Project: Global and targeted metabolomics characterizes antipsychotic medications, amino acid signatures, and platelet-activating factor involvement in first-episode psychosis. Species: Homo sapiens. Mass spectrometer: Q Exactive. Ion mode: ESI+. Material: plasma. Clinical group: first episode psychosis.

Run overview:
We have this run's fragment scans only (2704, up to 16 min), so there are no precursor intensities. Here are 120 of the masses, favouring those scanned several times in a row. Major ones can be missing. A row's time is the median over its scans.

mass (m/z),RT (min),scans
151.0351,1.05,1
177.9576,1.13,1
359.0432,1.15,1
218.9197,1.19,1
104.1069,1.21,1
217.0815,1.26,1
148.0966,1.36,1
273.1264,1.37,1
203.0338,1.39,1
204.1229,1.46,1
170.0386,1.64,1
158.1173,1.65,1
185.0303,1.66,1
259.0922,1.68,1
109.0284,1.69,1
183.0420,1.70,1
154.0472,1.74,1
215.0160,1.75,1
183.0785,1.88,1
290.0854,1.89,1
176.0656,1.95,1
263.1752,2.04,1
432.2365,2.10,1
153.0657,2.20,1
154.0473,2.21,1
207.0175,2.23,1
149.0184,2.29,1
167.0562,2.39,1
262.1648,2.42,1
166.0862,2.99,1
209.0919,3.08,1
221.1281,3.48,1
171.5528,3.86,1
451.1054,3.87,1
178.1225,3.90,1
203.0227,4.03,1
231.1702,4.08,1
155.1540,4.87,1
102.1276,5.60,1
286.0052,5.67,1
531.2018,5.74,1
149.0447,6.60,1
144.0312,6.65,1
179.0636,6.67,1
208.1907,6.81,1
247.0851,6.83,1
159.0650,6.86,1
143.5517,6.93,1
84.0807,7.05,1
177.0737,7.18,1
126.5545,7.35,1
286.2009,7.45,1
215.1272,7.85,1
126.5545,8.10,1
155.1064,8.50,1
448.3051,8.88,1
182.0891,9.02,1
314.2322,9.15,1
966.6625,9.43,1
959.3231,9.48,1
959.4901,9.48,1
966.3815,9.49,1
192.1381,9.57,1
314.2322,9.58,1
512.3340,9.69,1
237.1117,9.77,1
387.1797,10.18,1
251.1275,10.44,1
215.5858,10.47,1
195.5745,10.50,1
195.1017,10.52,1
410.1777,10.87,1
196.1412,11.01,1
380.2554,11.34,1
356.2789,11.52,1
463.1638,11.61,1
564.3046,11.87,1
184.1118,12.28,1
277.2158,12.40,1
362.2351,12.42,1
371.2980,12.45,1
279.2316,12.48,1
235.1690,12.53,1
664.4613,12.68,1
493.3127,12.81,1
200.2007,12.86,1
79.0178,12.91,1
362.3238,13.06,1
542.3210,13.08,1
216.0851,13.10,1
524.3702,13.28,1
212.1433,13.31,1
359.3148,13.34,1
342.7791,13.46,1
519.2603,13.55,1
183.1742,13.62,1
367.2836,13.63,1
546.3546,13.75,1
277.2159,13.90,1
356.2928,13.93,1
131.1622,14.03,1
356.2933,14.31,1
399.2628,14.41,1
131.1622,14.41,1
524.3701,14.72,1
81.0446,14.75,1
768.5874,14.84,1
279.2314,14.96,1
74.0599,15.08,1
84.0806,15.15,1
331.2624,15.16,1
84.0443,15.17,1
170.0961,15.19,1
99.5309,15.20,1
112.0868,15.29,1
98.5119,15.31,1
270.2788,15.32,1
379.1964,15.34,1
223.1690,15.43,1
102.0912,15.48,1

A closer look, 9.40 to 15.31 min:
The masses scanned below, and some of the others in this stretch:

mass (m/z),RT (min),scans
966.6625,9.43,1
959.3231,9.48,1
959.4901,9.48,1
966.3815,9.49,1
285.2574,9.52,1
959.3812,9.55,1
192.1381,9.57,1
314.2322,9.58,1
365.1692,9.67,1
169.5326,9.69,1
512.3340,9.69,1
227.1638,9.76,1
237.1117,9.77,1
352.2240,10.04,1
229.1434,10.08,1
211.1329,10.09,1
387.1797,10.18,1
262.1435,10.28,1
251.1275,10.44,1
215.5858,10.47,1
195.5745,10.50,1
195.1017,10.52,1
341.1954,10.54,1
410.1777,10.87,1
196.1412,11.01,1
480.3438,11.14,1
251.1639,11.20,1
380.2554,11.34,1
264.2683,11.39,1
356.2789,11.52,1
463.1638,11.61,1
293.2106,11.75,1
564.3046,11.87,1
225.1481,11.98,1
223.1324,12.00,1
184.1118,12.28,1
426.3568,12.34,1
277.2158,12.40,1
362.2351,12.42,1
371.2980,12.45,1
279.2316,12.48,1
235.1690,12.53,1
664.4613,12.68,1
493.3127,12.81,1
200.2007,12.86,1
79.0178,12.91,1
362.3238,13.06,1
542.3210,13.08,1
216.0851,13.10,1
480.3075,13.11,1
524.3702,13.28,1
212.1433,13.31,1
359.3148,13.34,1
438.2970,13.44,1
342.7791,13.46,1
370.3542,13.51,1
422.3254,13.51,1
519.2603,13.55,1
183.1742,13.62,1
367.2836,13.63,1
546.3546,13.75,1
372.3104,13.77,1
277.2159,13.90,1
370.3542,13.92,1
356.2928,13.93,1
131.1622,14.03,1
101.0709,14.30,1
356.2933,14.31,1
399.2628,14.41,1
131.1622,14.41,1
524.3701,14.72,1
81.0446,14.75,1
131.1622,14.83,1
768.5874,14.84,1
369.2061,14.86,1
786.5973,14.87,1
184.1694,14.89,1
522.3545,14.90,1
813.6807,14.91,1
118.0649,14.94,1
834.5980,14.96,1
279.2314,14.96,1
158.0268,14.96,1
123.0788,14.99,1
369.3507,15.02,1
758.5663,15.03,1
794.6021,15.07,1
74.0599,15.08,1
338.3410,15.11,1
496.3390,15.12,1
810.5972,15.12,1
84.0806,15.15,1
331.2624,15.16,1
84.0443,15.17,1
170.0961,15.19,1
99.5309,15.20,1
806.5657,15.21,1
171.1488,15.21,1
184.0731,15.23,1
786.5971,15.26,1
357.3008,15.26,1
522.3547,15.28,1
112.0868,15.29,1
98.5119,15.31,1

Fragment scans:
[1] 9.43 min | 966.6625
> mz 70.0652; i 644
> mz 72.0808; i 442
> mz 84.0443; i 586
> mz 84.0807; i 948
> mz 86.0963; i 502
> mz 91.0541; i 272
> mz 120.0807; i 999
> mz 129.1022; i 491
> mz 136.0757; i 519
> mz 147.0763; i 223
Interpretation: Low-mass fragments fit 147.0763 C5H11N2O3+, 136.0757 C8H10NO+, 129.1022 C6H13N2O+, 120.0807 C8H10N+, 91.0541 C7H7+, 86.0963 C5H12N+, 84.0807 C5H10N+, 84.0443 C4H6NO+, 72.0808 C4H10N+, 70.0652 C4H8N+. Possible markers: 136.0757 (tyrosine immonium), 120.0807 (phenylalanine immonium), 91.0541 (benzyl or tropylium).

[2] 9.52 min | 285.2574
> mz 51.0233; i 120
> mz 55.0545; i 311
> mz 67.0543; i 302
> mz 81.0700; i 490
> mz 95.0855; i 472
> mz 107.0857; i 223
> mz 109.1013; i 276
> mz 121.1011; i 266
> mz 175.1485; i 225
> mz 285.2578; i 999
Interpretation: Ion formula C21H33+; adduct and structure open. This scan alone may not settle the call. Confidence 0.97.
Peak assignments: 285.2578 precursor; 175.1485 C13H19+; 121.1011 C9H13+; 109.1013 C8H13+; 107.0857 C8H11+; 95.0855 C7H11+; 81.0700 C6H9+; 67.0543 C5H7+; 55.0545 C4H7+; 51.0233 C4H3+

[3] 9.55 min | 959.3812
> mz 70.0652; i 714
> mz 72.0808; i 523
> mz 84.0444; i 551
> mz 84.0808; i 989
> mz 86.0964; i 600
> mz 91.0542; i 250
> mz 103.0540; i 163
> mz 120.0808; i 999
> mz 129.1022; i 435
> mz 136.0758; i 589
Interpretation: Low-mass fragments fit 136.0758 C8H10NO+, 129.1022 C6H13N2O+, 120.0808 C8H10N+, 103.0540 C8H7+, 91.0542 C7H7+, 86.0964 C5H12N+, 84.0808 C5H10N+, 84.0444 C4H6NO+, 72.0808 C4H10N+, 70.0652 C4H8N+. Possible markers: 136.0758 (tyrosine immonium), 120.0808 (phenylalanine immonium), 91.0542 (benzyl or tropylium).

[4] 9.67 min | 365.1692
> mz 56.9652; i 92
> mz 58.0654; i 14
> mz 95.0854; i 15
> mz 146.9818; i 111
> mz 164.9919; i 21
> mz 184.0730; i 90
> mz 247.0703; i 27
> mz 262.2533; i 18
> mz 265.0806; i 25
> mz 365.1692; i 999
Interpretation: Low-mass fragments fit 95.0854 C7H11+, 58.0654 C3H8N+.

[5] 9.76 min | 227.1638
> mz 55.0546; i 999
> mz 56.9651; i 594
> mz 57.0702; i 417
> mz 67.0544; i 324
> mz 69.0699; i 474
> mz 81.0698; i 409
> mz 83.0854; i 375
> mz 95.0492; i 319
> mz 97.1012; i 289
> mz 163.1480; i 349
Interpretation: Likely formula C13H22O3 ([M+H]+, ion C13H23O3+). Confidence 0.71.
Peak assignments: 163.1480 C12H19+ loss of CH2O2 + H2O; 97.1012 C7H13+; 95.0492 C6H7O+; 83.0854 C6H11+; 81.0698 C6H9+; 69.0699 C5H9+; 67.0544 C5H7+; 57.0702 C4H9+; 55.0546 C4H7+

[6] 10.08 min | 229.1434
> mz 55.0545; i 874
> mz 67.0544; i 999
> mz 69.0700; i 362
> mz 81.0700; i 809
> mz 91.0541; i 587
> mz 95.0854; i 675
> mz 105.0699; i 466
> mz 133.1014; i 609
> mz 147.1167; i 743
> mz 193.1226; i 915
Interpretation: Likely formula C12H20O4 ([M+H]+, ion C12H21O4+). Confidence 1.00.
Peak assignments: 193.1226 C12H17O2+ loss of 2 H2O; 147.1167 C11H15+; 133.1014 C10H13+; 105.0699 C8H9+; 95.0854 C7H11+; 91.0541 C7H7+; 81.0700 C6H9+; 69.0700 C5H9+; 67.0544 C5H7+; 55.0545 C4H7+

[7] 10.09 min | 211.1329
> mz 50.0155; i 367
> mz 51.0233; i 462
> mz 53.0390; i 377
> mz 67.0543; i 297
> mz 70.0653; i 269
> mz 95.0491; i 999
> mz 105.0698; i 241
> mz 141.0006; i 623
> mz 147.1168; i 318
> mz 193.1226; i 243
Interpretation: Comes out with scan 6, and the two masses fit one molecule, C12H20O4, as [M+H]+ there and [M+H-H2O]+ here. Going by this scan only: Losses from the precursor: H2O to 193.1226, CH2O2 + H2O to 147.1168. Low-mass fragments fit 147.1168 C11H15+, 105.0698 C8H9+, 95.0491 C6H7O+, 67.0543 C5H7+, 53.0390 C4H5+, 51.0233 C4H3+.

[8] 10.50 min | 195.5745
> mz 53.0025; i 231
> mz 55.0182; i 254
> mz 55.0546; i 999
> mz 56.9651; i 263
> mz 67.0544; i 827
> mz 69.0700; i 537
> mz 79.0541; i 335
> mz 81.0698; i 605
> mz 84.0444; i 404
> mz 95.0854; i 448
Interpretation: Unknown.

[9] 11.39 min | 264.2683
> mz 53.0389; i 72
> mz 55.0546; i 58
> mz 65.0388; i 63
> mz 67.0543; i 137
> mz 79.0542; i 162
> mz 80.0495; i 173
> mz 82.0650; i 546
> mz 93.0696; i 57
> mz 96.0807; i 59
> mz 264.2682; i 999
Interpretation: Ion formula C18H34N+; adduct and structure open. Confidence 0.99.
Peak assignments: 264.2682 precursor; 96.0807 C6H10N+; 93.0696 C7H9+; 82.0650 C5H8N+; 80.0495 C5H6N+; 79.0542 C6H7+; 67.0543 C5H7+; 65.0388 C5H5+; 55.0546 C4H7+; 53.0389 C4H5+

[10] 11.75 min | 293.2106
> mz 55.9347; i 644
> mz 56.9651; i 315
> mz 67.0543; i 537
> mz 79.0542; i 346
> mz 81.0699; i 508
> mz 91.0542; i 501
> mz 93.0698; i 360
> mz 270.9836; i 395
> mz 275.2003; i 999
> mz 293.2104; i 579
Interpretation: Ion formula C18H29O3+; adduct and structure open. Confidence 1.00.
Peak assignments: 293.2104 precursor; 275.2003 C18H27O2+ loss of H2O; 93.0698 C7H9+; 91.0542 C7H7+; 81.0699 C6H9+; 79.0542 C6H7+; 67.0543 C5H7+

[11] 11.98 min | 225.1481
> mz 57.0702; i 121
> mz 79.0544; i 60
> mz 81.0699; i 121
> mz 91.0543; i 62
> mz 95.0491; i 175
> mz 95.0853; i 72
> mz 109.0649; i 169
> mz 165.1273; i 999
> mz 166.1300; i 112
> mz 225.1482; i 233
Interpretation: Ion formula C13H21O3+; adduct and structure open. Confidence 1.00.
Peak assignments: 225.1482 precursor; 165.1273 C11H17O+ loss of C2H4O2; 109.0649 C7H9O+; 95.0853 C7H11+; 95.0491 C6H7O+; 91.0543 C7H7+; 81.0699 C6H9+; 79.0544 C6H7+; 57.0702 C4H9+

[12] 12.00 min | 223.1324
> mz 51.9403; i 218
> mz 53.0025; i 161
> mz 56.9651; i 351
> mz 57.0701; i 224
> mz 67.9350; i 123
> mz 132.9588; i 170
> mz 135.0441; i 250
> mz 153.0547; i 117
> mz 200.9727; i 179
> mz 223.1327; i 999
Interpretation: Likely formula C13H18O3 ([M+H]+, ion C13H19O3+). Confidence 0.91. Class: Benzene and substituted derivatives. This scan alone may not settle the call.
Peak assignments: 223.1327 precursor; 153.0547 C8H9O3+ loss of C5H10; 135.0441 C8H7O2+ loss of C5H12O; 57.0701 C4H9+; 53.0025 C3HO+
Chance of each structure for C13H18O3 [M+H]+: 2-hydroxy-3-methyl-5-(3-methylbutyl)benzoic acid, Cc1cc(CCC(C)C)cc(C(=O)O)c1O (0.09); 2-hydroxy-3,5-di(propan-2-yl)benzoic acid, CC(C)c1cc(C(=O)O)c(O)c(C(C)C)c1 (0.03); other (0.88)

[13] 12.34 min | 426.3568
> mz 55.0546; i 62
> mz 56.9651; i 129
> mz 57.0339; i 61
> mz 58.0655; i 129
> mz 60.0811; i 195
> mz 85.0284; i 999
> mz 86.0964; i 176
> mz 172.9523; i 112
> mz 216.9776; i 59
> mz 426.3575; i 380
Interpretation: Ion formula C25H48NO4+; adduct and structure open. Confidence 1.00. Class: Fatty Acyls.
Peak assignments: 426.3575 precursor; 86.0964 C5H12N+; 85.0284 C4H5O2+; 60.0811 C3H10N+; 58.0655 C3H8N+; 57.0339 C3H5O+; 55.0546 C4H7+

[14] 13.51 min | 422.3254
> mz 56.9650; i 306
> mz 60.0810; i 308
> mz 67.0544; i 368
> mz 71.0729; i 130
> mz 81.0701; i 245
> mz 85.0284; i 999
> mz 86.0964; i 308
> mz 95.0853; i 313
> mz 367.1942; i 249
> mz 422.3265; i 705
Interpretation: Ion formula C25H44NO4+; adduct and structure open. Confidence 1.00. Class: Fatty Acyls.
Peak assignments: 422.3265 precursor; 95.0853 C7H11+; 86.0964 C5H12N+; 85.0284 C4H5O2+; 81.0701 C6H9+; 67.0544 C5H7+; 60.0810 C3H10N+

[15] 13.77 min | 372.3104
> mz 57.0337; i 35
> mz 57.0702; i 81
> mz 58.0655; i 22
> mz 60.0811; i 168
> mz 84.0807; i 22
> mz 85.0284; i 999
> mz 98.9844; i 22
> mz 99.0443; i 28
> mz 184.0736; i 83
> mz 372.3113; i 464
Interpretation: Ion formula C21H42NO4+; adduct and structure open. Confidence 1.00. Class: Fatty Acyls.
Peak assignments: 372.3113 precursor; 85.0284 C4H5O2+; 60.0811 C3H10N+; 57.0702 C4H9+

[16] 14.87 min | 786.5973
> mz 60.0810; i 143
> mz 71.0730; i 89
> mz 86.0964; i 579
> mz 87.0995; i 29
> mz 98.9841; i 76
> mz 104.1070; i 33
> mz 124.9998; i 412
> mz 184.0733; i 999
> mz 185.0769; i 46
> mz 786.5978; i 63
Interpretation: PC 36:2, C44H84NO8P, [M+H]+; phosphatidylcholine by its class-specific fragments.
Peak assignments: 786.5978 precursor; 184.0733 C5H15NO4P+; 124.9998 C2H6O4P+; 98.9841 H4O4P+; 86.0964 C5H12N+; 60.0810 C3H10N+

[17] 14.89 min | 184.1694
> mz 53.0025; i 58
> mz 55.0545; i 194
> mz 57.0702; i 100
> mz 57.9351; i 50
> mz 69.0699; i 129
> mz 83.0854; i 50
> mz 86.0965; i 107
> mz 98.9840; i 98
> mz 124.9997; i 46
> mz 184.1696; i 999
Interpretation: Ion formula C11H22NO+; adduct and structure open. Confidence 0.99.
Peak assignments: 184.1696 precursor; 86.0965 C5H12N+ loss of C6H10O; 83.0854 C6H11+; 69.0699 C5H9+; 57.0702 C4H9+; 55.0545 C4H7+; 53.0025 C3HO+

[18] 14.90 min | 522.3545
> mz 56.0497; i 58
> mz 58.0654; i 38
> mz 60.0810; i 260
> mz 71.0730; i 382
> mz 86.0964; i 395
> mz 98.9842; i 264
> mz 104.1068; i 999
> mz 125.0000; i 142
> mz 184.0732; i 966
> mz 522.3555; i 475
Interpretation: Level 3: LPC 18:1 | C26H52NO7P | [M+H]+.
Peak assignments: 522.3555 precursor; 184.0732 C5H15NO4P+; 125.0000 C2H6O4P+; 104.1068 C5H14NO+; 98.9842 H4O4P+; 86.0964 C5H12N+; 60.0810 C3H10N+; 56.0497 C3H6N+

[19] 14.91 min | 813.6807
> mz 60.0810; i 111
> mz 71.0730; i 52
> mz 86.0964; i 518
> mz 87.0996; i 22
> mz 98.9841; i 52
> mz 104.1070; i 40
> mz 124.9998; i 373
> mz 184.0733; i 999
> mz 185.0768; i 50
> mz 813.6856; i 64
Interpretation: Lipid: SM 42:2;O2 (C47H93N2O6P, [M+H]+). Only the total of carbons and double bonds is known.
Peak assignments: 813.6856 precursor; 184.0733 C5H15NO4P+; 124.9998 C2H6O4P+; 98.9841 H4O4P+; 86.0964 C5H12N+; 60.0810 C3H10N+

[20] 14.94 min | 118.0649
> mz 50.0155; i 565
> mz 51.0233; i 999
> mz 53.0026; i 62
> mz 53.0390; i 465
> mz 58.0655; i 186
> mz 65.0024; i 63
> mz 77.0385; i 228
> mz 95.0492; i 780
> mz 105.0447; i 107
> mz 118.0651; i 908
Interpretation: Ion formula C8H8N+; adduct and structure open. Confidence 0.99.
Peak assignments: 118.0651 precursor; 77.0385 C6H5+ loss of C2H3N; 53.0390 C4H5+ loss of C4H3N; 51.0233 C4H3+ loss of C4H5N; 50.0155 C4H2+•

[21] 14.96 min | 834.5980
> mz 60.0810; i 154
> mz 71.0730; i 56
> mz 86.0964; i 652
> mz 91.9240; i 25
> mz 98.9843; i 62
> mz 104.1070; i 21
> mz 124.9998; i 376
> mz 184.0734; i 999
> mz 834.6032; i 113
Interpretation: [M+H]+ of PC 40:6, C48H84NO8P (rule-based lipid annotation).
Peak assignments: 834.6032 precursor; 184.0734 C5H15NO4P+; 124.9998 C2H6O4P+; 98.9843 H4O4P+; 86.0964 C5H12N+; 60.0810 C3H10N+

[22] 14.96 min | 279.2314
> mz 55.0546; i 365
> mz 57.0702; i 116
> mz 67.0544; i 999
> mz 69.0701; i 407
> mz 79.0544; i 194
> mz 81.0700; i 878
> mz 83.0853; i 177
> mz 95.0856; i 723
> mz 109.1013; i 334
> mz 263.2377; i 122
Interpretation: Ion formula C18H31O2+; adduct and structure open. Confidence 1.00. Class: Fatty Acyls.
Peak assignments: 109.1013 C8H13+; 95.0856 C7H11+; 83.0853 C6H11+; 81.0700 C6H9+; 79.0544 C6H7+; 69.0701 C5H9+; 67.0544 C5H7+; 57.0702 C4H9+; 55.0546 C4H7+

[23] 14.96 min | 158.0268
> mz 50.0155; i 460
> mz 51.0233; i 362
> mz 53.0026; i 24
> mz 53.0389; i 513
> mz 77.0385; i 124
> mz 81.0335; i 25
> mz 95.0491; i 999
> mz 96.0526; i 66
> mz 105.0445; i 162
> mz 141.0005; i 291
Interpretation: [M+H]+, C6H7NO2S, NS(=O)(=O)c1ccccc1, Benzenesulfonamide [level 2].
Peak assignments: 95.0491 C6H7O+ loss of HNOS; 81.0335 C5H5O+ loss of CH3NOS; 77.0385 C6H5+ phenyl; 53.0389 C4H5+; 51.0233 C4H3+; 50.0155 C4H2+•

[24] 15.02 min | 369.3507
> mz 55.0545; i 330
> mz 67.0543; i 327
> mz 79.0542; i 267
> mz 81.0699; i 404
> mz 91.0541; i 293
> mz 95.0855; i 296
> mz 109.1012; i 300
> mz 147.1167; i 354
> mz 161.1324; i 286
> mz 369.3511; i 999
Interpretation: Precursor ion composition C27H45+; no structure assigned.
Peak assignments: 369.3511 precursor; 161.1324 C12H17+; 147.1167 C11H15+; 109.1012 C8H13+; 95.0855 C7H11+; 91.0541 C7H7+; 81.0699 C6H9+; 79.0542 C6H7+; 67.0543 C5H7+; 55.0545 C4H7+

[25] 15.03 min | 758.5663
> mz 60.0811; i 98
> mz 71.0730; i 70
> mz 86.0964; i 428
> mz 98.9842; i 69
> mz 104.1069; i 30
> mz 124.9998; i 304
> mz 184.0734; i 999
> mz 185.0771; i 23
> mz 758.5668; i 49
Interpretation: PC 34:2, C42H80NO8P, [M+H]+; phosphatidylcholine by its class-specific fragments.
Peak assignments: 758.5668 precursor; 184.0734 C5H15NO4P+; 124.9998 C2H6O4P+; 98.9842 H4O4P+; 86.0964 C5H12N+; 60.0811 C3H10N+

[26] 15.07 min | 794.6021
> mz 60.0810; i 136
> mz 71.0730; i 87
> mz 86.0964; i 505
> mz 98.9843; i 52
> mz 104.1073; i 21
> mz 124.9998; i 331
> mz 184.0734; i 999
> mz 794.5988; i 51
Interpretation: ether phosphatidylcholine; PC O-38:5; C46H84NO7P; [M+H]+.
Peak assignments: 794.5988 precursor; 184.0734 C5H15NO4P+; 124.9998 C2H6O4P+; 98.9843 H4O4P+; 86.0964 C5H12N+; 60.0810 C3H10N+

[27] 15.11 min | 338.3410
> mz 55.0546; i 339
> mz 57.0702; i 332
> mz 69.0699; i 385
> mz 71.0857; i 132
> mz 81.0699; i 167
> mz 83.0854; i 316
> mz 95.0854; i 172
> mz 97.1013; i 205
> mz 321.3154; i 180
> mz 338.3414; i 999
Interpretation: [M+H]+ of C22H43NO. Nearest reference: FA 22:1 amide; the fit is partial.
Peak assignments: 338.3414 precursor; 321.3154 C22H41O+ loss of NH3; 97.1013 C7H13+; 95.0854 C7H11+; 83.0854 C6H11+; 81.0699 C6H9+; 71.0857 C5H11+; 69.0699 C5H9+; 57.0702 C4H9+; 55.0546 C4H7+

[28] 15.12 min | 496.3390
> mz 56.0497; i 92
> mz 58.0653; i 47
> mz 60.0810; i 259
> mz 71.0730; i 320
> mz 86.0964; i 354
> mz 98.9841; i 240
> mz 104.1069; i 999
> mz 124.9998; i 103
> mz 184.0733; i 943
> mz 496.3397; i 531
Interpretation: Level 3: LPC 16:0 | C24H50NO7P | [M+H]+.
Peak assignments: 496.3397 precursor; 184.0733 C5H15NO4P+; 124.9998 C2H6O4P+; 104.1069 C5H14NO+; 98.9841 H4O4P+; 86.0964 C5H12N+; 60.0810 C3H10N+; 58.0653 C3H8N+; 56.0497 C3H6N+

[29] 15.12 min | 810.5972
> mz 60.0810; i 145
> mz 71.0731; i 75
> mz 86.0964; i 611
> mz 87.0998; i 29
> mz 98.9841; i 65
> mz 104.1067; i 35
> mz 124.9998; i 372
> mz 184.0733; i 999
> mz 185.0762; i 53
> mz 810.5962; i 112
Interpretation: phosphatidylcholine; PC 38:4; C46H84NO8P; [M+H]+.
Peak assignments: 810.5962 precursor; 184.0733 C5H15NO4P+; 124.9998 C2H6O4P+; 98.9841 H4O4P+; 86.0964 C5H12N+; 60.0810 C3H10N+

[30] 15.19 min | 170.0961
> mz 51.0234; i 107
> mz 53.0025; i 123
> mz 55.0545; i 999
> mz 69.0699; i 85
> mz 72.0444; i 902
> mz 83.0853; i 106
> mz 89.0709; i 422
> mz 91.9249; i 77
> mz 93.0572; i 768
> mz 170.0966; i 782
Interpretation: Ion formula C12H12N+; adduct and structure open. Confidence 0.99.
Peak assignments: 170.0966 precursor; 93.0572 C6H7N+•; 55.0545 C4H7+; 51.0234 C4H3+

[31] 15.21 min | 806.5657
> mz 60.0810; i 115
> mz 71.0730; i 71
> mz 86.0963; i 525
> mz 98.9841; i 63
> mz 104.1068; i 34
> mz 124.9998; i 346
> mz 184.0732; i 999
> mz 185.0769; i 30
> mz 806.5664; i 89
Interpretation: phosphatidylcholine; PC 38:6; C46H80NO8P; [M+H]+.
Peak assignments: 806.5664 precursor; 184.0732 C5H15NO4P+; 124.9998 C2H6O4P+; 98.9841 H4O4P+; 86.0963 C5H12N+; 60.0810 C3H10N+

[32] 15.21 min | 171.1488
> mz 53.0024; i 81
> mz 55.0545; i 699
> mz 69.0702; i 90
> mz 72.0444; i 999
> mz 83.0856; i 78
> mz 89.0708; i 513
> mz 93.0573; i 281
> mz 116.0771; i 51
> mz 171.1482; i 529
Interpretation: Likely formula C9H18N2O ([M+H]+, ion C9H19N2O+). Confidence 0.99. Class: Organic carbonic acids and derivatives.
Peak assignments: 171.1482 precursor; 93.0573 C6H7N+•; 89.0708 C3H9N2O+ loss of C6H10; 83.0856 C6H11+ loss of C3H8N2O; 72.0444 C3H6NO+ loss of C6H13N; 69.0702 C5H9+; 55.0545 C4H7+; 53.0024 C3HO+
Chance of each structure for C9H18N2O [M+H]+: 3-Cyclohexyl-1,1-dimethylurea, CN(C)C(=O)NC1CCCCC1 (0.41); other (0.59)

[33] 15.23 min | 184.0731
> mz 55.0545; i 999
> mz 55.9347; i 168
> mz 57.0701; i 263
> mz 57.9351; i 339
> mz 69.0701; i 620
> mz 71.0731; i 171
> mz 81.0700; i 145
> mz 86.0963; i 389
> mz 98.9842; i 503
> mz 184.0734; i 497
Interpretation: Ion formula C5H15NO4P+; adduct and structure open. May be an in-source fragment. Confidence 0.98.
Peak assignments: 184.0734 precursor; 98.9842 H4O4P+ loss of C5H11N; 86.0963 C5H12N+ loss of H3PO4; 69.0701 C5H9+; 57.0701 C4H9+; 55.0545 C4H7+

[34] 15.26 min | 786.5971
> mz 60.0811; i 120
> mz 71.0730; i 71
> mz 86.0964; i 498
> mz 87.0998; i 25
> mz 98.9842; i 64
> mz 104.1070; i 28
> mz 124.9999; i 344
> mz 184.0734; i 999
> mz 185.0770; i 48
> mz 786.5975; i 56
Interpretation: Fragments are those of a phosphatidylcholine. Mass fits PC 36:2, C44H84NO8P, as [M+H]+.
Peak assignments: 786.5975 precursor; 184.0734 C5H15NO4P+; 124.9999 C2H6O4P+; 98.9842 H4O4P+; 86.0964 C5H12N+; 60.0811 C3H10N+

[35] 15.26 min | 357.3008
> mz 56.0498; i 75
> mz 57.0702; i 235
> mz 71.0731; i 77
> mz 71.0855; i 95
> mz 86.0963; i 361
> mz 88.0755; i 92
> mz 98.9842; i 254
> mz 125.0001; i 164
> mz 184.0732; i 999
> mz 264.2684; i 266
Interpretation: Low-mass fragments fit 88.0755 C4H10NO+, 86.0963 C5H12N+, 71.0855 C5H11+, 57.0702 C4H9+, 56.0498 C3H6N+.

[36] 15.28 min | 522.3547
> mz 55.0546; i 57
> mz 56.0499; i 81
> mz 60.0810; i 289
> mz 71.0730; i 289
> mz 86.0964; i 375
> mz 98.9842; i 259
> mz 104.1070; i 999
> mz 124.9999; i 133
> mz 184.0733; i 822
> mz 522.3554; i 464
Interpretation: [M+H]+ of LPC 18:1, C26H52NO7P (rule-based lipid annotation).
Peak assignments: 522.3554 precursor; 184.0733 C5H15NO4P+; 124.9999 C2H6O4P+; 104.1070 C5H14NO+; 98.9842 H4O4P+; 86.0964 C5H12N+; 60.0810 C3H10N+; 56.0499 C3H6N+; 55.0546 C4H7+

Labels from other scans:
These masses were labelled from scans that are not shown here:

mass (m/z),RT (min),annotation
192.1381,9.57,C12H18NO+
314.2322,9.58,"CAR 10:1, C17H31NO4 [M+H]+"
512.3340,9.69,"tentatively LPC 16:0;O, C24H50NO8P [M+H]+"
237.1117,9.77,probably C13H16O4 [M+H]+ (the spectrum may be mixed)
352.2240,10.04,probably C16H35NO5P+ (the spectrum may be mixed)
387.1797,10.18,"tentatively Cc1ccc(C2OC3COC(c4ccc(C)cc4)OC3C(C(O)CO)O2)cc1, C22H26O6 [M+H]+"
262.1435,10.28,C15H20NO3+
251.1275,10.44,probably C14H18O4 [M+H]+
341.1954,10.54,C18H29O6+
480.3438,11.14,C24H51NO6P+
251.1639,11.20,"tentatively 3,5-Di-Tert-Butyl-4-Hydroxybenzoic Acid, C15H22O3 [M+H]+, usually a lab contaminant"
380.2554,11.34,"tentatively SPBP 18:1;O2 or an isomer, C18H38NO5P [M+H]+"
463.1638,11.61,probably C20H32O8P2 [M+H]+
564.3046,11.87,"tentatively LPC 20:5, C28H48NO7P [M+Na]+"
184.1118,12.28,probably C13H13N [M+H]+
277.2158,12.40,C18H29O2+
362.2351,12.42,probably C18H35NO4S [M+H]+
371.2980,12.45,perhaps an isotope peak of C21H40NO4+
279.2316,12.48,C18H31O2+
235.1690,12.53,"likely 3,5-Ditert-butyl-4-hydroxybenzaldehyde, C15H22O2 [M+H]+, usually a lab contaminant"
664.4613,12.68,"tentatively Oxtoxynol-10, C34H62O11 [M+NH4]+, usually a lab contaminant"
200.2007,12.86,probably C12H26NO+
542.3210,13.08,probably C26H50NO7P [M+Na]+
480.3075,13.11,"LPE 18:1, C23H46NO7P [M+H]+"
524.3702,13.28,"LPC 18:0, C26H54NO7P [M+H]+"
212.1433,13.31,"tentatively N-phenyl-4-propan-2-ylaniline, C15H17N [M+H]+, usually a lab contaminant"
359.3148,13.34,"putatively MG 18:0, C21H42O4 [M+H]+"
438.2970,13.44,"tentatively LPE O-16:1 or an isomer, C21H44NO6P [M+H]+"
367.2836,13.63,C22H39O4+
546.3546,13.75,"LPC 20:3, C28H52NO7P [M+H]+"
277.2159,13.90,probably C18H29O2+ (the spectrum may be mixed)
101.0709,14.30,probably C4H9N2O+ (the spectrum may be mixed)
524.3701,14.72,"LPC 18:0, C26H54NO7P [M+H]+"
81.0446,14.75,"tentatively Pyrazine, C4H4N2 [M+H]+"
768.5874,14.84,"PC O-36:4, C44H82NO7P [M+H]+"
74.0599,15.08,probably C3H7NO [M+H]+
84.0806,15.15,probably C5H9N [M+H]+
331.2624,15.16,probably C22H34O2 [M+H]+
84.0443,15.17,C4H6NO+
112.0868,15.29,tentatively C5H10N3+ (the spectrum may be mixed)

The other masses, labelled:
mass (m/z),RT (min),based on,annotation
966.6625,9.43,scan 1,unknown
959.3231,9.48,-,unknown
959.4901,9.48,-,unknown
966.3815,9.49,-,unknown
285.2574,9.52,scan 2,probably C21H33+
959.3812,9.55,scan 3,unknown
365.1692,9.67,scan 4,unknown
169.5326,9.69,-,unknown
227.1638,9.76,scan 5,probably C13H22O3 [M+H]+
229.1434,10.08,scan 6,probably C12H20O4 [M+H]+
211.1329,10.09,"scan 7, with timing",probably [M+H-H2O]+ of the molecule that gives 229.1434 (C12H20O4)
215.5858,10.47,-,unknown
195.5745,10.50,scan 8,unknown
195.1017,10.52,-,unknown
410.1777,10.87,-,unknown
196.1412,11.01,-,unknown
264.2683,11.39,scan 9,C18H34N+
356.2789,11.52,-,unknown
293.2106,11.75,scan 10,C18H29O3+
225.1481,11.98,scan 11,C13H21O3+
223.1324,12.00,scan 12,probably C13H18O3 [M+H]+
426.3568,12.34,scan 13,C25H48NO4+
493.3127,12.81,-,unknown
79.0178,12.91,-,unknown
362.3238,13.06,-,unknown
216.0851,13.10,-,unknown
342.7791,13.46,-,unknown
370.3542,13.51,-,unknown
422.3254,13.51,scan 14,C25H44NO4+
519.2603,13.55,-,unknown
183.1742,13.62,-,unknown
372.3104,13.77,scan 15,C21H42NO4+
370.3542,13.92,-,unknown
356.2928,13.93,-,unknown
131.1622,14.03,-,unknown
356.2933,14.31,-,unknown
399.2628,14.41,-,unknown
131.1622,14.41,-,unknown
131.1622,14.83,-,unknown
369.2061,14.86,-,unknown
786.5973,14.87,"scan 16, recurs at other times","PC 36:2, C44H84NO8P [M+H]+ (perhaps background, or a peak's tail)"
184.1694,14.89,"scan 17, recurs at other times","C11H22NO+ (perhaps background, or a peak's tail)"
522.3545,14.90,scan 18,"LPC 18:1, C26H52NO7P [M+H]+"
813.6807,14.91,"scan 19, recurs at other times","SM 42:2;O2, C47H93N2O6P [M+H]+ (perhaps background, or a peak's tail)"
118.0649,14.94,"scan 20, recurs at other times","C8H8N+ (perhaps background, or a peak's tail)"
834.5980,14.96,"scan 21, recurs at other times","PC 40:6, C48H84NO8P [M+H]+ (perhaps background, or a peak's tail)"
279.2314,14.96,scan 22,C18H31O2+
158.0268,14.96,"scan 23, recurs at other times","putatively Benzenesulfonamide, C6H7NO2S [M+H]+ (perhaps background, or a peak's tail)"
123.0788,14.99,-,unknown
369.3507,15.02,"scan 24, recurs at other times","C27H45+ (perhaps background, or a peak's tail)"
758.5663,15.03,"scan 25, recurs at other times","PC 34:2, C42H80NO8P [M+H]+ (perhaps background, or a peak's tail)"
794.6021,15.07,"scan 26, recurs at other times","PC O-38:5, C46H84NO7P [M+H]+ (perhaps background, or a peak's tail)"
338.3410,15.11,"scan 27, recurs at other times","tentatively FA 22:1 amide or an isomer, C22H43NO [M+H]+, usually a lab contaminant (perhaps background, or a peak's tail)"
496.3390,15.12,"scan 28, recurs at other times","LPC 16:0, C24H50NO7P [M+H]+ (perhaps background, or a peak's tail)"
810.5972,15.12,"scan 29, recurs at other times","PC 38:4, C46H84NO8P [M+H]+ (perhaps background, or a peak's tail)"
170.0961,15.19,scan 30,C12H12N+
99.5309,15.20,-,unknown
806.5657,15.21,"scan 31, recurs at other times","PC 38:6, C46H80NO8P [M+H]+ (perhaps background, or a peak's tail)"
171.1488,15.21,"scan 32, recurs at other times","probably C9H18N2O [M+H]+ (perhaps background, or a peak's tail)"
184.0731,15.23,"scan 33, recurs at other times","C5H15NO4P+ (perhaps background, or a peak's tail)"
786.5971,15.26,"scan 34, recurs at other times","PC 36:2, C44H84NO8P [M+H]+ (perhaps background, or a peak's tail)"
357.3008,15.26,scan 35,unknown
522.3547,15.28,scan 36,"LPC 18:1, C26H52NO7P [M+H]+"
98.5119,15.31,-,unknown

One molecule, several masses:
- At 10.08 min, 2 masses probably come from one molecule, C12H20O4: 229.1434 [M+H]+ and 211.1329 [M+H-H2O]+.